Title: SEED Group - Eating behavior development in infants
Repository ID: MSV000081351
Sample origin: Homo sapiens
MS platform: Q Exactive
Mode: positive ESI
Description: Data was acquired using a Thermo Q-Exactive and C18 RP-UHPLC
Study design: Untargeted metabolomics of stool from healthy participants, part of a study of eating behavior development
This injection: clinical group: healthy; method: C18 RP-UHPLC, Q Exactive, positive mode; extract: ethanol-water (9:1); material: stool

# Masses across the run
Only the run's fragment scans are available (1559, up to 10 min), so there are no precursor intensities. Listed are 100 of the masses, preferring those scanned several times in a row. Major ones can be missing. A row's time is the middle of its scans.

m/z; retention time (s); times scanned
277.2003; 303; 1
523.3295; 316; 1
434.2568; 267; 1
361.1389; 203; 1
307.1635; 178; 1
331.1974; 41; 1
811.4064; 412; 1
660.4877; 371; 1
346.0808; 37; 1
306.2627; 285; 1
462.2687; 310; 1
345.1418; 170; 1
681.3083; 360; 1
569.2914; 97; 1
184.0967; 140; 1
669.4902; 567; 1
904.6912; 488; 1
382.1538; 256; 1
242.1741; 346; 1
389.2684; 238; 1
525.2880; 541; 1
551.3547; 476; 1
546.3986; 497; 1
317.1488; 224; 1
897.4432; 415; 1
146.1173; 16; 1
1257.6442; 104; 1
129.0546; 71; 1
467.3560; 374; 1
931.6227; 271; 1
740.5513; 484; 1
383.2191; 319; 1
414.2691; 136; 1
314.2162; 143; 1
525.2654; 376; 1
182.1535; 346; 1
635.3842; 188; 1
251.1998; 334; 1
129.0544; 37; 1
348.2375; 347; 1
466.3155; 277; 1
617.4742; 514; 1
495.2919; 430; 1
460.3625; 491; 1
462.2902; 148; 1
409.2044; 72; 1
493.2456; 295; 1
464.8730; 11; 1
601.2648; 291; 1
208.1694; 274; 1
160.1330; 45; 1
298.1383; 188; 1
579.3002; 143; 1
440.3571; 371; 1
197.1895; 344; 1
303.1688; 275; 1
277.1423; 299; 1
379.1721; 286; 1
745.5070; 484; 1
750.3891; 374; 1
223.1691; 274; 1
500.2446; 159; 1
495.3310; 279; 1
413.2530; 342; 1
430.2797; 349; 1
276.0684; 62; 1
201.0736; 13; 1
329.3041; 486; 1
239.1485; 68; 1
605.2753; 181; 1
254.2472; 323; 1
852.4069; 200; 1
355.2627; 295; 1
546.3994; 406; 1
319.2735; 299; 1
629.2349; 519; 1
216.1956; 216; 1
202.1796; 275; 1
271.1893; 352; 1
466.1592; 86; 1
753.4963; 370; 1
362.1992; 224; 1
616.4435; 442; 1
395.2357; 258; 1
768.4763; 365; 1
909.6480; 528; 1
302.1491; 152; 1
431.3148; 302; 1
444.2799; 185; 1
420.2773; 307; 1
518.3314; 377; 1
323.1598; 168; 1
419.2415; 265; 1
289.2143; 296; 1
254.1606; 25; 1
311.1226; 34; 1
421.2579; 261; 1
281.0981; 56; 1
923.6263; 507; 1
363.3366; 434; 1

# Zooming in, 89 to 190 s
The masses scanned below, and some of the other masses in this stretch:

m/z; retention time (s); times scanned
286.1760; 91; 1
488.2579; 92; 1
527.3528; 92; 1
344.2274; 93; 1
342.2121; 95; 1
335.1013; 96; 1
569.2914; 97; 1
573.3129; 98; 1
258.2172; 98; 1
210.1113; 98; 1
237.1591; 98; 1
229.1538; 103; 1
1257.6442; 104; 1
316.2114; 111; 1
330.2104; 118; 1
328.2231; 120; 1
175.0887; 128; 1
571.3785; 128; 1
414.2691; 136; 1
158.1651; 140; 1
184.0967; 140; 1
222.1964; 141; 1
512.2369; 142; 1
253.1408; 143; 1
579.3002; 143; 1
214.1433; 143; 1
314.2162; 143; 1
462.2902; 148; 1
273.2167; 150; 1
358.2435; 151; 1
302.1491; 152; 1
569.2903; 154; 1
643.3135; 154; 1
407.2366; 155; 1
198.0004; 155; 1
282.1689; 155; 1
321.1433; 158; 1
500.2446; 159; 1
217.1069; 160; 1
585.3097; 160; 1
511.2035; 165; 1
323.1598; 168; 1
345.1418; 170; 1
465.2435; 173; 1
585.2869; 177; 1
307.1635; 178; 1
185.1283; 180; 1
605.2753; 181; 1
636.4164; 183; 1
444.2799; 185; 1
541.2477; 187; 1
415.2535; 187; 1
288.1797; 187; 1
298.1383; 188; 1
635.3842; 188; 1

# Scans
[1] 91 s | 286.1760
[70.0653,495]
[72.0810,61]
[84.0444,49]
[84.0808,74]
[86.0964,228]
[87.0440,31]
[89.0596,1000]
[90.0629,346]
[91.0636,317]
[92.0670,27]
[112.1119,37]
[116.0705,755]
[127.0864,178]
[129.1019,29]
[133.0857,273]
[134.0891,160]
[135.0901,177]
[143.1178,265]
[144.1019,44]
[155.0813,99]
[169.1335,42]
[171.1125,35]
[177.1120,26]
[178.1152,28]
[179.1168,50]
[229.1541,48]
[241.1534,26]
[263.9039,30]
Tentatively Gly-Ile-Pro, CCC(C)C(NC(=O)CN)C(=O)N1CCCC1C(=O)O or a related isomer (C13H23N3O4, [M+H]+). Confidence 0.50. Likely class: Carboxylic acids and derivatives.
Ranked candidates for C13H23N3O4 [M+H]+:
Gly-Ile-Pro, CCC(C)C(NC(=O)CN)C(=O)N1CCCC1C(=O)O, p=0.42
not listed, p=0.58
Peak formulas, by exact mass:
229.1541 = C11H21N2O3+ (C2H3NO lost)
179.1168 = C10H15N2O+ (C3H9NO3 lost)
169.1335 = C9H17N2O+ (C4H7NO3 lost)
155.0813 = C7H11N2O2+ (C6H13NO2 lost)
144.1019 = C7H14NO2+ (C6H10N2O2 lost)
143.1178 = C7H15N2O+ (C6H9NO3 lost)
127.0864 = C6H11N2O+ (C7H13NO3 lost)
116.0705 = C5H10NO2+ (C8H14N2O2 lost)
89.0596 = C4H9O2+ (C9H15N3O2 lost)
86.0964 = C5H12N+
84.0808 = C5H10N+
84.0444 = C4H6NO+
72.0810 = C4H10N+
70.0653 = C4H8N+

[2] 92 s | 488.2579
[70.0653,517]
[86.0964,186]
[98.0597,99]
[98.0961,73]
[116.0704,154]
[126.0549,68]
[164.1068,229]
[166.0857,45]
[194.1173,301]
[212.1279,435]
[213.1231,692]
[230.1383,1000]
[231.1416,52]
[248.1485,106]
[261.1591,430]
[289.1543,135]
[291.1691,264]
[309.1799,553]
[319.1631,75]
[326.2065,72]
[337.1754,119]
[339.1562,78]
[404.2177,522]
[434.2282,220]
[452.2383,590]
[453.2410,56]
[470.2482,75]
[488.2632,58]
C22H38N3O9+; most likely C22H37N3O9 as [M+H]+. No structure assigned. Confidence 0.84.
Ranked candidates for C22H37N3O9 [M+H]+:
CC(C)CC(NCC(=O)C(O)C(O)C(O)CO)C(=O)N1CCCC1C(=O)N1CCCC1C(=O)O (in silico), p=0.09
CCC(C)C(NCC(=O)C(O)C(O)C(O)CO)C(=O)N1CCCC1C(=O)N1CCCC1C(=O)O (in silico), p=0.05
not listed, p=0.86
Peak formulas, by exact mass:
488.2632 = C22H38N3O9+ precursor
470.2482 = C22H36N3O8+ (H2O lost)
452.2383 = C22H34N3O7+ (2 H2O lost)
434.2282 = C22H32N3O6+ (3 H2O lost)
404.2177 = C21H30N3O5+
339.1562 = C16H23N2O6+ (C6H15NO3 lost)
337.1754 = C17H25N2O5+ (C5H13NO4 lost)
326.2065 = C16H28N3O4+ (C6H10O5 lost)
309.1799 = C16H25N2O4+ (C6H13NO5 lost)
291.1691 = C16H23N2O3+ (C6H15NO6 lost)
261.1591 = C15H21N2O2+
248.1485 = C11H22NO5+
230.1383 = C11H20NO4+
213.1231 = C10H17N2O3+
212.1279 = C11H18NO3+
194.1173 = C11H16NO2+
166.0857 = C9H12NO2+
164.1068 = C10H14NO+
126.0549 = C6H8NO2+
116.0704 = C5H10NO2+
98.0961 = C6H12N+
98.0597 = C5H8NO+
86.0964 = C5H12N+
70.0653 = C4H8N+

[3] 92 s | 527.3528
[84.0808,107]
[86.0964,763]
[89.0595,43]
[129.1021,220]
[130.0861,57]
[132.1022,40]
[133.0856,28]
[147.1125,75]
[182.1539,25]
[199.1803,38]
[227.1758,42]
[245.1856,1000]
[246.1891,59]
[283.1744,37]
Fragments with one fitting formula: 147.1125 C6H15N2O2+, 130.0861 C6H12NO2+, 86.0964 C5H12N+, 84.0808 C5H10N+. Possible markers: 86.0964 (leucine or isoleucine immonium). Ranked ion formulas (unconfirmed): C24H51N2O10+ 0.15.

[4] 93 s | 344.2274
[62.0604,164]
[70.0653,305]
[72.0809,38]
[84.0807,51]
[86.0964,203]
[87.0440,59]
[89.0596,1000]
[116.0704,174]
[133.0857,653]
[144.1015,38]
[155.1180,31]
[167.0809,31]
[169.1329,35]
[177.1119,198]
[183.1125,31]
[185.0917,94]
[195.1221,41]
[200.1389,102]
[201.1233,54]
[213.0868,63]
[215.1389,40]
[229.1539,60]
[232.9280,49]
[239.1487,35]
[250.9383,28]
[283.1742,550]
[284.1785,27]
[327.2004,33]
Tentative composition C14H34NO8+. Confidence 0.82.
Peak formulas, by exact mass:
283.1742 = C12H27O7+ (C2H7NO lost)
195.1221 = C8H19O5+ (C6H15NO3 lost)
177.1119 = C8H17O4+
89.0596 = C4H9O2+
87.0440 = C4H7O2+

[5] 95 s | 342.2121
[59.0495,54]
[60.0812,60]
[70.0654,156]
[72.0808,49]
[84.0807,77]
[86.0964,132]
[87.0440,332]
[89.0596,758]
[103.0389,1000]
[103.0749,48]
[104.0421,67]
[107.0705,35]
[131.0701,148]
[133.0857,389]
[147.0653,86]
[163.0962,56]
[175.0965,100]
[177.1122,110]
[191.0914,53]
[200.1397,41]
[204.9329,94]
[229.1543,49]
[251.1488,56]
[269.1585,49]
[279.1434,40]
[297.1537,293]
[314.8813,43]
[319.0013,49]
Tentatively CCOC(=O)COCCOCCOCCOCCOCCO or a related isomer (C14H28O8, [M+NH4]+). Confidence 0.51.
Ranked candidates for C14H28O8 [M+NH4]+:
CCOC(=O)COCCOCCOCCOCCOCCO, p=0.42
not listed, p=0.58
Peak formulas, by exact mass:
297.1537 = C12H25O8+ (C2H7N lost)
269.1585 = C11H25O7+ (C3H7NO lost)
251.1488 = C11H23O6+ (C3H9NO2 lost)
177.1122 = C8H17O4+ (C6H15NO4 lost)
175.0965 = C8H15O4+
163.0962 = C7H15O4+ (C7H17NO4 lost)
147.0653 = C6H11O4+
131.0701 = C6H11O3+
103.0749 = C5H11O2+
103.0389 = C4H7O3+
89.0596 = C4H9O2+
87.0440 = C4H7O2+
59.0495 = C3H7O+

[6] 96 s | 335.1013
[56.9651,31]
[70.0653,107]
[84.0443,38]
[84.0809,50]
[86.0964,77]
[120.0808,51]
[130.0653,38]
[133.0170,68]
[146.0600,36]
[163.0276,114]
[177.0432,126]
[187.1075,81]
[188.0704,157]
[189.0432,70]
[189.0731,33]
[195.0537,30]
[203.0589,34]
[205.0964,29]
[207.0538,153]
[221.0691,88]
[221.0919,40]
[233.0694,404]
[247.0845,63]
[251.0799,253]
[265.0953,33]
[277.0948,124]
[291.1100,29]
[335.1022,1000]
Reads as metal adduct ion. Confidence 0.61.

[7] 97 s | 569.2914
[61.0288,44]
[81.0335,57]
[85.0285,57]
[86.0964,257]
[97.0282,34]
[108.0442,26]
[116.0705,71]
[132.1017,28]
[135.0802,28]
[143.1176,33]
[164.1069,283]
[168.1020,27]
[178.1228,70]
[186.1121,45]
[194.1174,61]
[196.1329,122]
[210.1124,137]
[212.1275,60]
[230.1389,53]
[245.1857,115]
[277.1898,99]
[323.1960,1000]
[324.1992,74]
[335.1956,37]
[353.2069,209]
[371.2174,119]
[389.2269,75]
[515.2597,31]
Precursor loses C12H20O10 to 245.1857. Fragments with one fitting formula: 164.1069 C10H14NO+, 116.0705 C5H10NO2+, 86.0964 C5H12N+, 85.0285 C4H5O2+, 81.0335 C5H5O+. Possible markers: 86.0964 (leucine or isoleucine immonium).

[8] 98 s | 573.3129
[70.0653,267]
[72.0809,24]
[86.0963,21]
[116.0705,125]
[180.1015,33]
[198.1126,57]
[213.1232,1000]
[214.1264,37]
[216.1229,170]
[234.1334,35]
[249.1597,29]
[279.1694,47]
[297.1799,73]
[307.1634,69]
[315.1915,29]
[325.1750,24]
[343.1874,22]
Tentative composition C26H45N4O10+. Confidence 0.88.
Peak formulas, by exact mass:
307.1634 = C16H23N2O4+
297.1799 = C15H25N2O4+
279.1694 = C15H23N2O3+
216.1229 = C10H18NO4+
213.1232 = C10H17N2O3+
198.1126 = C10H16NO3+
116.0705 = C5H10NO2+
70.0653 = C4H8N+

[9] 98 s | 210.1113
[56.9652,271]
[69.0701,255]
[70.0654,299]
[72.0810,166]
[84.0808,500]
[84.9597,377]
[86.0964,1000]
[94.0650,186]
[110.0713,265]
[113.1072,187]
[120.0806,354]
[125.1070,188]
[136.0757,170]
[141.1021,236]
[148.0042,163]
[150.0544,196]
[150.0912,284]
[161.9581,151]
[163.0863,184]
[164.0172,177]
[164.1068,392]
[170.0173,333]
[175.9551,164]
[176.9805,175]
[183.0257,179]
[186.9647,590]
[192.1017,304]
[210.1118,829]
Tentative composition C11H16NO3+. This scan alone may not settle the call. Confidence 0.88.
Peak formulas, by exact mass:
210.1118 = C11H16NO3+ precursor
192.1017 = C11H14NO2+ (H2O lost)
164.1068 = C10H14NO+ (CH2O2 lost)
150.0912 = C9H12NO+ (C2H4O2 lost)
150.0544 = C8H8NO2+ (C3H8O lost)
136.0757 = C8H10NO+ (C3H6O2 lost)
120.0806 = C8H10N+ (C3H6O3 lost)
94.0650 = C6H8N+ (C5H8O3 lost)
86.0964 = C5H12N+ (C6H4O3 lost)
84.0808 = C5H10N+ (C6H6O3 lost)
72.0810 = C4H10N+ (C7H6O3 lost)
70.0654 = C4H8N+ (C7H8O3 lost)
69.0701 = C5H9+ (C6H7NO3 lost)

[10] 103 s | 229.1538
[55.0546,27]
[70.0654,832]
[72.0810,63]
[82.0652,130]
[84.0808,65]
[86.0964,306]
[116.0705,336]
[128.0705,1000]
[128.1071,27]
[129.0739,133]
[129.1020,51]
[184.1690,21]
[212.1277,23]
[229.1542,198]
C11H21N2O3+; most likely C11H20N2O3 as [M+H]+. No structure assigned. Confidence 0.95. Likely class: Carboxylic acids and derivatives.
Ranked candidates for C11H20N2O3 [M+H]+:
Pro-ile, CCC(C)C(NC(=O)C1CCCN1)C(=O)O, p=0.09
Leucylproline, CC(C)CC(N)C(=O)N1CCCC1C(=O)O, p=0.04
not listed, p=0.87
Peak formulas, by exact mass:
229.1542 = C11H21N2O3+ precursor
129.1020 = C6H13N2O+ (C5H8O2 lost)
128.0705 = C6H10NO2+ (C5H11NO lost)
116.0705 = C5H10NO2+ (C6H11NO lost)
86.0964 = C5H12N+ (C6H9NO3 lost)
84.0808 = C5H10N+ (C6H11NO3 lost)
82.0652 = C5H8N+ (C6H13NO3 lost)
72.0810 = C4H10N+ (C7H11NO3 lost)
70.0654 = C4H8N+ (C7H13NO3 lost)

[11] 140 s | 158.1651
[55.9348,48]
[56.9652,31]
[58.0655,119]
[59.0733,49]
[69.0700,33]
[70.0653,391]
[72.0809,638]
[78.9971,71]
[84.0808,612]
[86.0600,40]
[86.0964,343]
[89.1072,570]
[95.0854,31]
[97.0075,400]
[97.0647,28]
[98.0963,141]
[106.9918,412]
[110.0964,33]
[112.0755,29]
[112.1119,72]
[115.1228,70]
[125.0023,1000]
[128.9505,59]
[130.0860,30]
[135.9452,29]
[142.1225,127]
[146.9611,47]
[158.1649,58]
C8H20N3+; most likely C8H19N3 as [M+H]+. No structure assigned. Confidence 0.85.
Ranked candidates for C8H19N3 [M+H]+:
NCC=CCNCCCCN (in silico), p=0.12
N'-[3-(aziridin-1-yl)propyl]propane-1,3-diamine, NCCCNCCCN1CC1, p=0.07
not listed, p=0.81
Peak formulas, by exact mass:
158.1649 = C8H20N3+ precursor
115.1228 = C6H15N2+ (C2H5N lost)
112.1119 = C7H14N+ (CH6N2 lost)
98.0963 = C6H12N+ (C2H8N2 lost)
89.1072 = C4H13N2+ (C4H7N lost)
86.0964 = C5H12N+ (C3H8N2 lost)
84.0808 = C5H10N+ (C3H10N2 lost)
72.0809 = C4H10N+ (C4H10N2 lost)
70.0653 = C4H8N+ (C4H12N2 lost)
58.0655 = C3H8N+ (C5H12N2 lost)

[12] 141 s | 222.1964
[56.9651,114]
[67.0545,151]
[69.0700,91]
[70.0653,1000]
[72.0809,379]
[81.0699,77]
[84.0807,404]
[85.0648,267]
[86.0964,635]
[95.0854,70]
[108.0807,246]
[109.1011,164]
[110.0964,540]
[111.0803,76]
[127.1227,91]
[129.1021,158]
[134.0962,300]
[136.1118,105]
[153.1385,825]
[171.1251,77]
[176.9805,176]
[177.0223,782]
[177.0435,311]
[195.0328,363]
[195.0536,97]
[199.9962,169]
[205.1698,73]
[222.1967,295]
Tentative composition C13H24N3+. Confidence 0.84.
Peak formulas, by exact mass:
222.1967 = C13H24N3+ precursor
205.1698 = C13H21N2+ (NH3 lost)
153.1385 = C9H17N2+ (C4H7N lost)
136.1118 = C9H14N+ (C4H10N2 lost)
134.0962 = C9H12N+ (C4H12N2 lost)
127.1227 = C7H15N2+ (C6H9N lost)
110.0964 = C7H12N+ (C6H12N2 lost)
109.1011 = C8H13+ (C5H11N3 lost)
108.0807 = C7H10N+ (C6H14N2 lost)
95.0854 = C7H11+ (C6H13N3 lost)
86.0964 = C5H12N+ (C8H12N2 lost)
84.0807 = C5H10N+ (C8H14N2 lost)
81.0699 = C6H9+ (C7H15N3 lost)
72.0809 = C4H10N+ (C9H14N2 lost)
70.0653 = C4H8N+ (C9H16N2 lost)
69.0700 = C5H9+ (C8H15N3 lost)
67.0545 = C5H7+ (C8H17N3 lost)

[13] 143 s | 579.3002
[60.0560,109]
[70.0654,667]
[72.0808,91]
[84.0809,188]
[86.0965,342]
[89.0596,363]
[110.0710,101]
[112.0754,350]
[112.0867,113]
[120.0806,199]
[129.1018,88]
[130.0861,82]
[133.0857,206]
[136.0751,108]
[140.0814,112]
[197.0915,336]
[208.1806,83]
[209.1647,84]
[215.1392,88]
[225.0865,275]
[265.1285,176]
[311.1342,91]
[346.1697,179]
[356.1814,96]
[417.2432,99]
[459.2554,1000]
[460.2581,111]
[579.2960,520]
Fragments with one fitting formula: 140.0814 C6H10N3O+, 130.0861 C6H12NO2+, 120.0806 C8H10N+, 112.0867 C5H10N3+, 110.0710 C5H8N3+, 89.0596 C4H9O2+, 86.0965 C5H12N+, 84.0809 C5H10N+, 72.0808 C4H10N+, 70.0654 C4H8N+. Possible markers: 120.0806 (phenylalanine immonium), 89.0596 (polyethylene glycol unit), 86.0965 (leucine or isoleucine immonium).

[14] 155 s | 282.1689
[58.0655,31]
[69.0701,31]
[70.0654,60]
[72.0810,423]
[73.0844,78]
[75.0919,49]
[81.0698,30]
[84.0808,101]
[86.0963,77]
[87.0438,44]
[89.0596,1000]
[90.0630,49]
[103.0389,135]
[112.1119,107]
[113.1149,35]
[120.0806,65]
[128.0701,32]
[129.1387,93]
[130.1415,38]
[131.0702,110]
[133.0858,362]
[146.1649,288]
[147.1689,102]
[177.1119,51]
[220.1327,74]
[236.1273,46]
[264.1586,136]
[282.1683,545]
Tentative composition C15H24NO4+. Confidence 0.83.
Peak formulas, by exact mass:
282.1683 = C15H24NO4+ precursor
264.1586 = C15H22NO3+ (H2O lost)
236.1273 = C13H18NO3+ (C2H6O lost)
220.1327 = C13H18NO2+ (C2H6O2 lost)
131.0702 = C6H11O3+ (C9H13NO lost)
120.0806 = C8H10N+ (C7H14O4 lost)
112.1119 = C7H14N+ (C8H10O4 lost)
103.0389 = C4H7O3+ (C11H17NO lost)
87.0438 = C4H7O2+ (C11H17NO2 lost)
86.0963 = C5H12N+ (C10H12O4 lost)
84.0808 = C5H10N+ (C10H14O4 lost)
72.0810 = C4H10N+
70.0654 = C4H8N+

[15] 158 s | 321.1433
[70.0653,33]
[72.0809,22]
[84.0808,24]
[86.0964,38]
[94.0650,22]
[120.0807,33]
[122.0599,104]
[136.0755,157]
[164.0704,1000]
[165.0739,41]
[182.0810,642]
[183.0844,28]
Tentative composition C16H21N2O5+. This scan alone may not settle the call. Confidence 0.85.
Peak formulas, by exact mass:
182.0810 = C9H12NO3+ (C7H9NO2 lost)
164.0704 = C9H10NO2+ (C7H11NO3 lost)
136.0755 = C8H10NO+ (C8H11NO4 lost)
122.0599 = C7H8NO+ (C9H13NO4 lost)

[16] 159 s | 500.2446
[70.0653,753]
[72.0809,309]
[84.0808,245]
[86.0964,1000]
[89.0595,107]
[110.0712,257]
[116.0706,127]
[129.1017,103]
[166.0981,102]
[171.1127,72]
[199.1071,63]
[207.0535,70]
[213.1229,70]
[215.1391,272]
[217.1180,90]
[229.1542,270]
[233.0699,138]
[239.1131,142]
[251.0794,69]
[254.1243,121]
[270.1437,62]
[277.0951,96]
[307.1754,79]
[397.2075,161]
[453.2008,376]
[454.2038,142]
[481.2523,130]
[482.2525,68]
Fragments with one fitting formula: 171.1127 C8H15N2O2+, 116.0706 C5H10NO2+, 89.0595 C4H9O2+, 86.0964 C5H12N+, 84.0808 C5H10N+, 72.0809 C4H10N+, 70.0653 C4H8N+. Possible markers: 86.0964 (leucine or isoleucine immonium), 84.0808 (lysine or pipecolate immonium), 70.0653 (proline immonium).

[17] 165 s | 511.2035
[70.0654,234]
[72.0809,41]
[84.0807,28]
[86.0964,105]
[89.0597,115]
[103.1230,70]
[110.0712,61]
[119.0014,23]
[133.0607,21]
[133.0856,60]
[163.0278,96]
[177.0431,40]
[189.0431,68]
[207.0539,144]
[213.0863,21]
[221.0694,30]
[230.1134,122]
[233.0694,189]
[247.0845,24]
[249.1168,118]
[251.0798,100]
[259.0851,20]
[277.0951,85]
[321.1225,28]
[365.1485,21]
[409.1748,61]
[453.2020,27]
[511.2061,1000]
Fragments with one fitting formula: 103.1230 C5H15N2+, 89.0597 C4H9O2+, 86.0964 C5H12N+, 84.0807 C5H10N+, 72.0809 C4H10N+, 70.0654 C4H8N+. Possible markers: 89.0597 (polyethylene glycol unit), 86.0964 (leucine or isoleucine immonium), 70.0654 (proline immonium).

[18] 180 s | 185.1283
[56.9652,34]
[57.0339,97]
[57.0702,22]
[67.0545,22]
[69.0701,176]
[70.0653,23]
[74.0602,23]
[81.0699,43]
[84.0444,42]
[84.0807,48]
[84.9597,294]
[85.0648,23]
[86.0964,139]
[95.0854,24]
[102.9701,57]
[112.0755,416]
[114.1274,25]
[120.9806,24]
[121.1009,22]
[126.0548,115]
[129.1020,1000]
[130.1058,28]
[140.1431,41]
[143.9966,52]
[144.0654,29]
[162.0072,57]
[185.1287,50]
C9H17N2O2+; most likely C9H16N2O2 as [M+H]+. No structure assigned. Confidence 0.72.
Peak formulas, by exact mass:
185.1287 = C9H17N2O2+ precursor
129.1020 = C6H13N2O+ (C3H4O lost)
126.0548 = C6H8NO2+ (C3H9N lost)
112.0755 = C6H10NO+ (C3H7NO lost)
86.0964 = C5H12N+ (C4H5NO2 lost)
84.0807 = C5H10N+ (C4H7NO2 lost)
84.0444 = C4H6NO+ (C5H11NO lost)
81.0699 = C6H9+ (C3H8N2O2 lost)
69.0701 = C5H9+ (C4H8N2O2 lost)
57.0339 = C3H5O+ (C6H12N2O lost)

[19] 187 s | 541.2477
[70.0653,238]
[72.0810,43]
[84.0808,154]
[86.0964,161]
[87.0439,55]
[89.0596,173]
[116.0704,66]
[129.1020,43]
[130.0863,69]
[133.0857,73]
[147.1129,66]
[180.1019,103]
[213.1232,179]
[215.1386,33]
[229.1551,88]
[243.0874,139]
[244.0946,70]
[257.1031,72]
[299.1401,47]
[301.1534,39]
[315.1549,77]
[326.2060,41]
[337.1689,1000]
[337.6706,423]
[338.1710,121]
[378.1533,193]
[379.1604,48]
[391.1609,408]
Fragments with one fitting formula: 147.1129 C6H15N2O2+, 130.0863 C6H12NO2+, 116.0704 C5H10NO2+, 89.0596 C4H9O2+, 87.0439 C4H7O2+, 86.0964 C5H12N+, 84.0808 C5H10N+, 70.0653 C4H8N+. Possible markers: 89.0596 (polyethylene glycol unit), 86.0964 (leucine or isoleucine immonium), 84.0808 (lysine or pipecolate immonium).

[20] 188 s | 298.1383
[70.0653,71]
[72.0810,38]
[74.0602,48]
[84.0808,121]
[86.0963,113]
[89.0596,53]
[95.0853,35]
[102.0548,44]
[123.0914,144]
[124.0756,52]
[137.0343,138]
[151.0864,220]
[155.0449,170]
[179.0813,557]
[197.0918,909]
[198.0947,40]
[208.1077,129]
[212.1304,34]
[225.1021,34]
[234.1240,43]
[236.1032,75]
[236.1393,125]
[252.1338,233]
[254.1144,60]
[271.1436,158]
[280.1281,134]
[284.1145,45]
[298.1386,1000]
Precursor loses H2O to 280.1281, CH2O2 to 252.1338. Ranked ion formulas (unconfirmed): C13H20N3O5+ 0.84. Top candidate: [M+H]+ of C13H19N3O5. If C13H20N3O5+: assigned ions: 280.1281 C13H18N3O4+, 252.1338 C12H18N3O3+, 236.1393 C12H18N3O2+, 236.1032 C11H14N3O3+, 234.1240 C12H16N3O2+, 208.1077 C10H14N3O2+, 197.0918 C9H13N2O3+, 179.0813 C9H11N2O2+, 155.0449 C6H7N2O3+, 151.0864 C8H11N2O+, 137.0343 C6H5N2O2+, 124.0756 C7H10NO+, 123.0914 C7H11N2+, 102.0548 C4H8NO2+, 89.0596 C4H9O2+, 86.0963 C5H12N+, 84.0808 C5H10N+, 74.0602 C3H8NO+, 72.0810 C4H10N+, 70.0653 C4H8N+.

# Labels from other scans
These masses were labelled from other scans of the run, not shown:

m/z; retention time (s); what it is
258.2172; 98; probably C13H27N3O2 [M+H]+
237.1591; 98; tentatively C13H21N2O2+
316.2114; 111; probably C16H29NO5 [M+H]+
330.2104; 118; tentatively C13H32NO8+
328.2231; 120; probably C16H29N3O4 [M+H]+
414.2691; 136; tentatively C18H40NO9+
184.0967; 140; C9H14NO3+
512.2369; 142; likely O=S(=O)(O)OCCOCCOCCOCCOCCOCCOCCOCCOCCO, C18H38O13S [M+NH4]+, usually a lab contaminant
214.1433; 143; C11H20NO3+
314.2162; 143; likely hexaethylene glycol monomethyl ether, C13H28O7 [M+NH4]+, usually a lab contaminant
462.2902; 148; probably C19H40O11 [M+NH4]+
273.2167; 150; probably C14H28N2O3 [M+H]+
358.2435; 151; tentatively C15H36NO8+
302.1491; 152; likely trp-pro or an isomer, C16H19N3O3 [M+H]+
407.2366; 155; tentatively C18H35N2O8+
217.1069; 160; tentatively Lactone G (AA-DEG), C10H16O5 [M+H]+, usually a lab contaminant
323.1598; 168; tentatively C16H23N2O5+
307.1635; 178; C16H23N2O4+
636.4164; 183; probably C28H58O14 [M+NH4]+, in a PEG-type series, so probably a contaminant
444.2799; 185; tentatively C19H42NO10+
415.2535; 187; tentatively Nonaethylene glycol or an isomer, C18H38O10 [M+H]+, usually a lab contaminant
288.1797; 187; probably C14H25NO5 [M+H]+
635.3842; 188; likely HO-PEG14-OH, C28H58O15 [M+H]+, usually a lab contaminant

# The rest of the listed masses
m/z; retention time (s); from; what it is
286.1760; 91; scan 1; tentatively Gly-Ile-Pro or an isomer, C13H23N3O4 [M+H]+
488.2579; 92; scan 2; probably C22H37N3O9 [M+H]+
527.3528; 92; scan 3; no label
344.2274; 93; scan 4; tentatively C14H34NO8+
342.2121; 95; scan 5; tentatively CCOC(=O)COCCOCCOCCOCCOCCO or an isomer, C14H28O8 [M+NH4]+, usually a lab contaminant
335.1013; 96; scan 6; probably a metal adduct ion
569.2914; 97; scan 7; no label
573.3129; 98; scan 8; tentatively C26H45N4O10+
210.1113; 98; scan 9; tentatively C11H16NO3+
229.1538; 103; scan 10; probably C11H20N2O3 [M+H]+
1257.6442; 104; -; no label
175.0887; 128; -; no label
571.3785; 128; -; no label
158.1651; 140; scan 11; probably C8H19N3 [M+H]+
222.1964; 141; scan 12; tentatively C13H24N3+
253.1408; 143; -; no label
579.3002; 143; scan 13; no label
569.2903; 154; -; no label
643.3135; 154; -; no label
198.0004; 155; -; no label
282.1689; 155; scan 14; tentatively C15H24NO4+
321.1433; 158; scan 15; tentatively C16H21N2O5+
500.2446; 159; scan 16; no label
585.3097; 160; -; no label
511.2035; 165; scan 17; no label
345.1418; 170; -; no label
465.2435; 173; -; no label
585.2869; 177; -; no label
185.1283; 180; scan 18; probably C9H16N2O2 [M+H]+
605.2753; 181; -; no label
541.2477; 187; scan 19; no label
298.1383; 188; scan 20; no label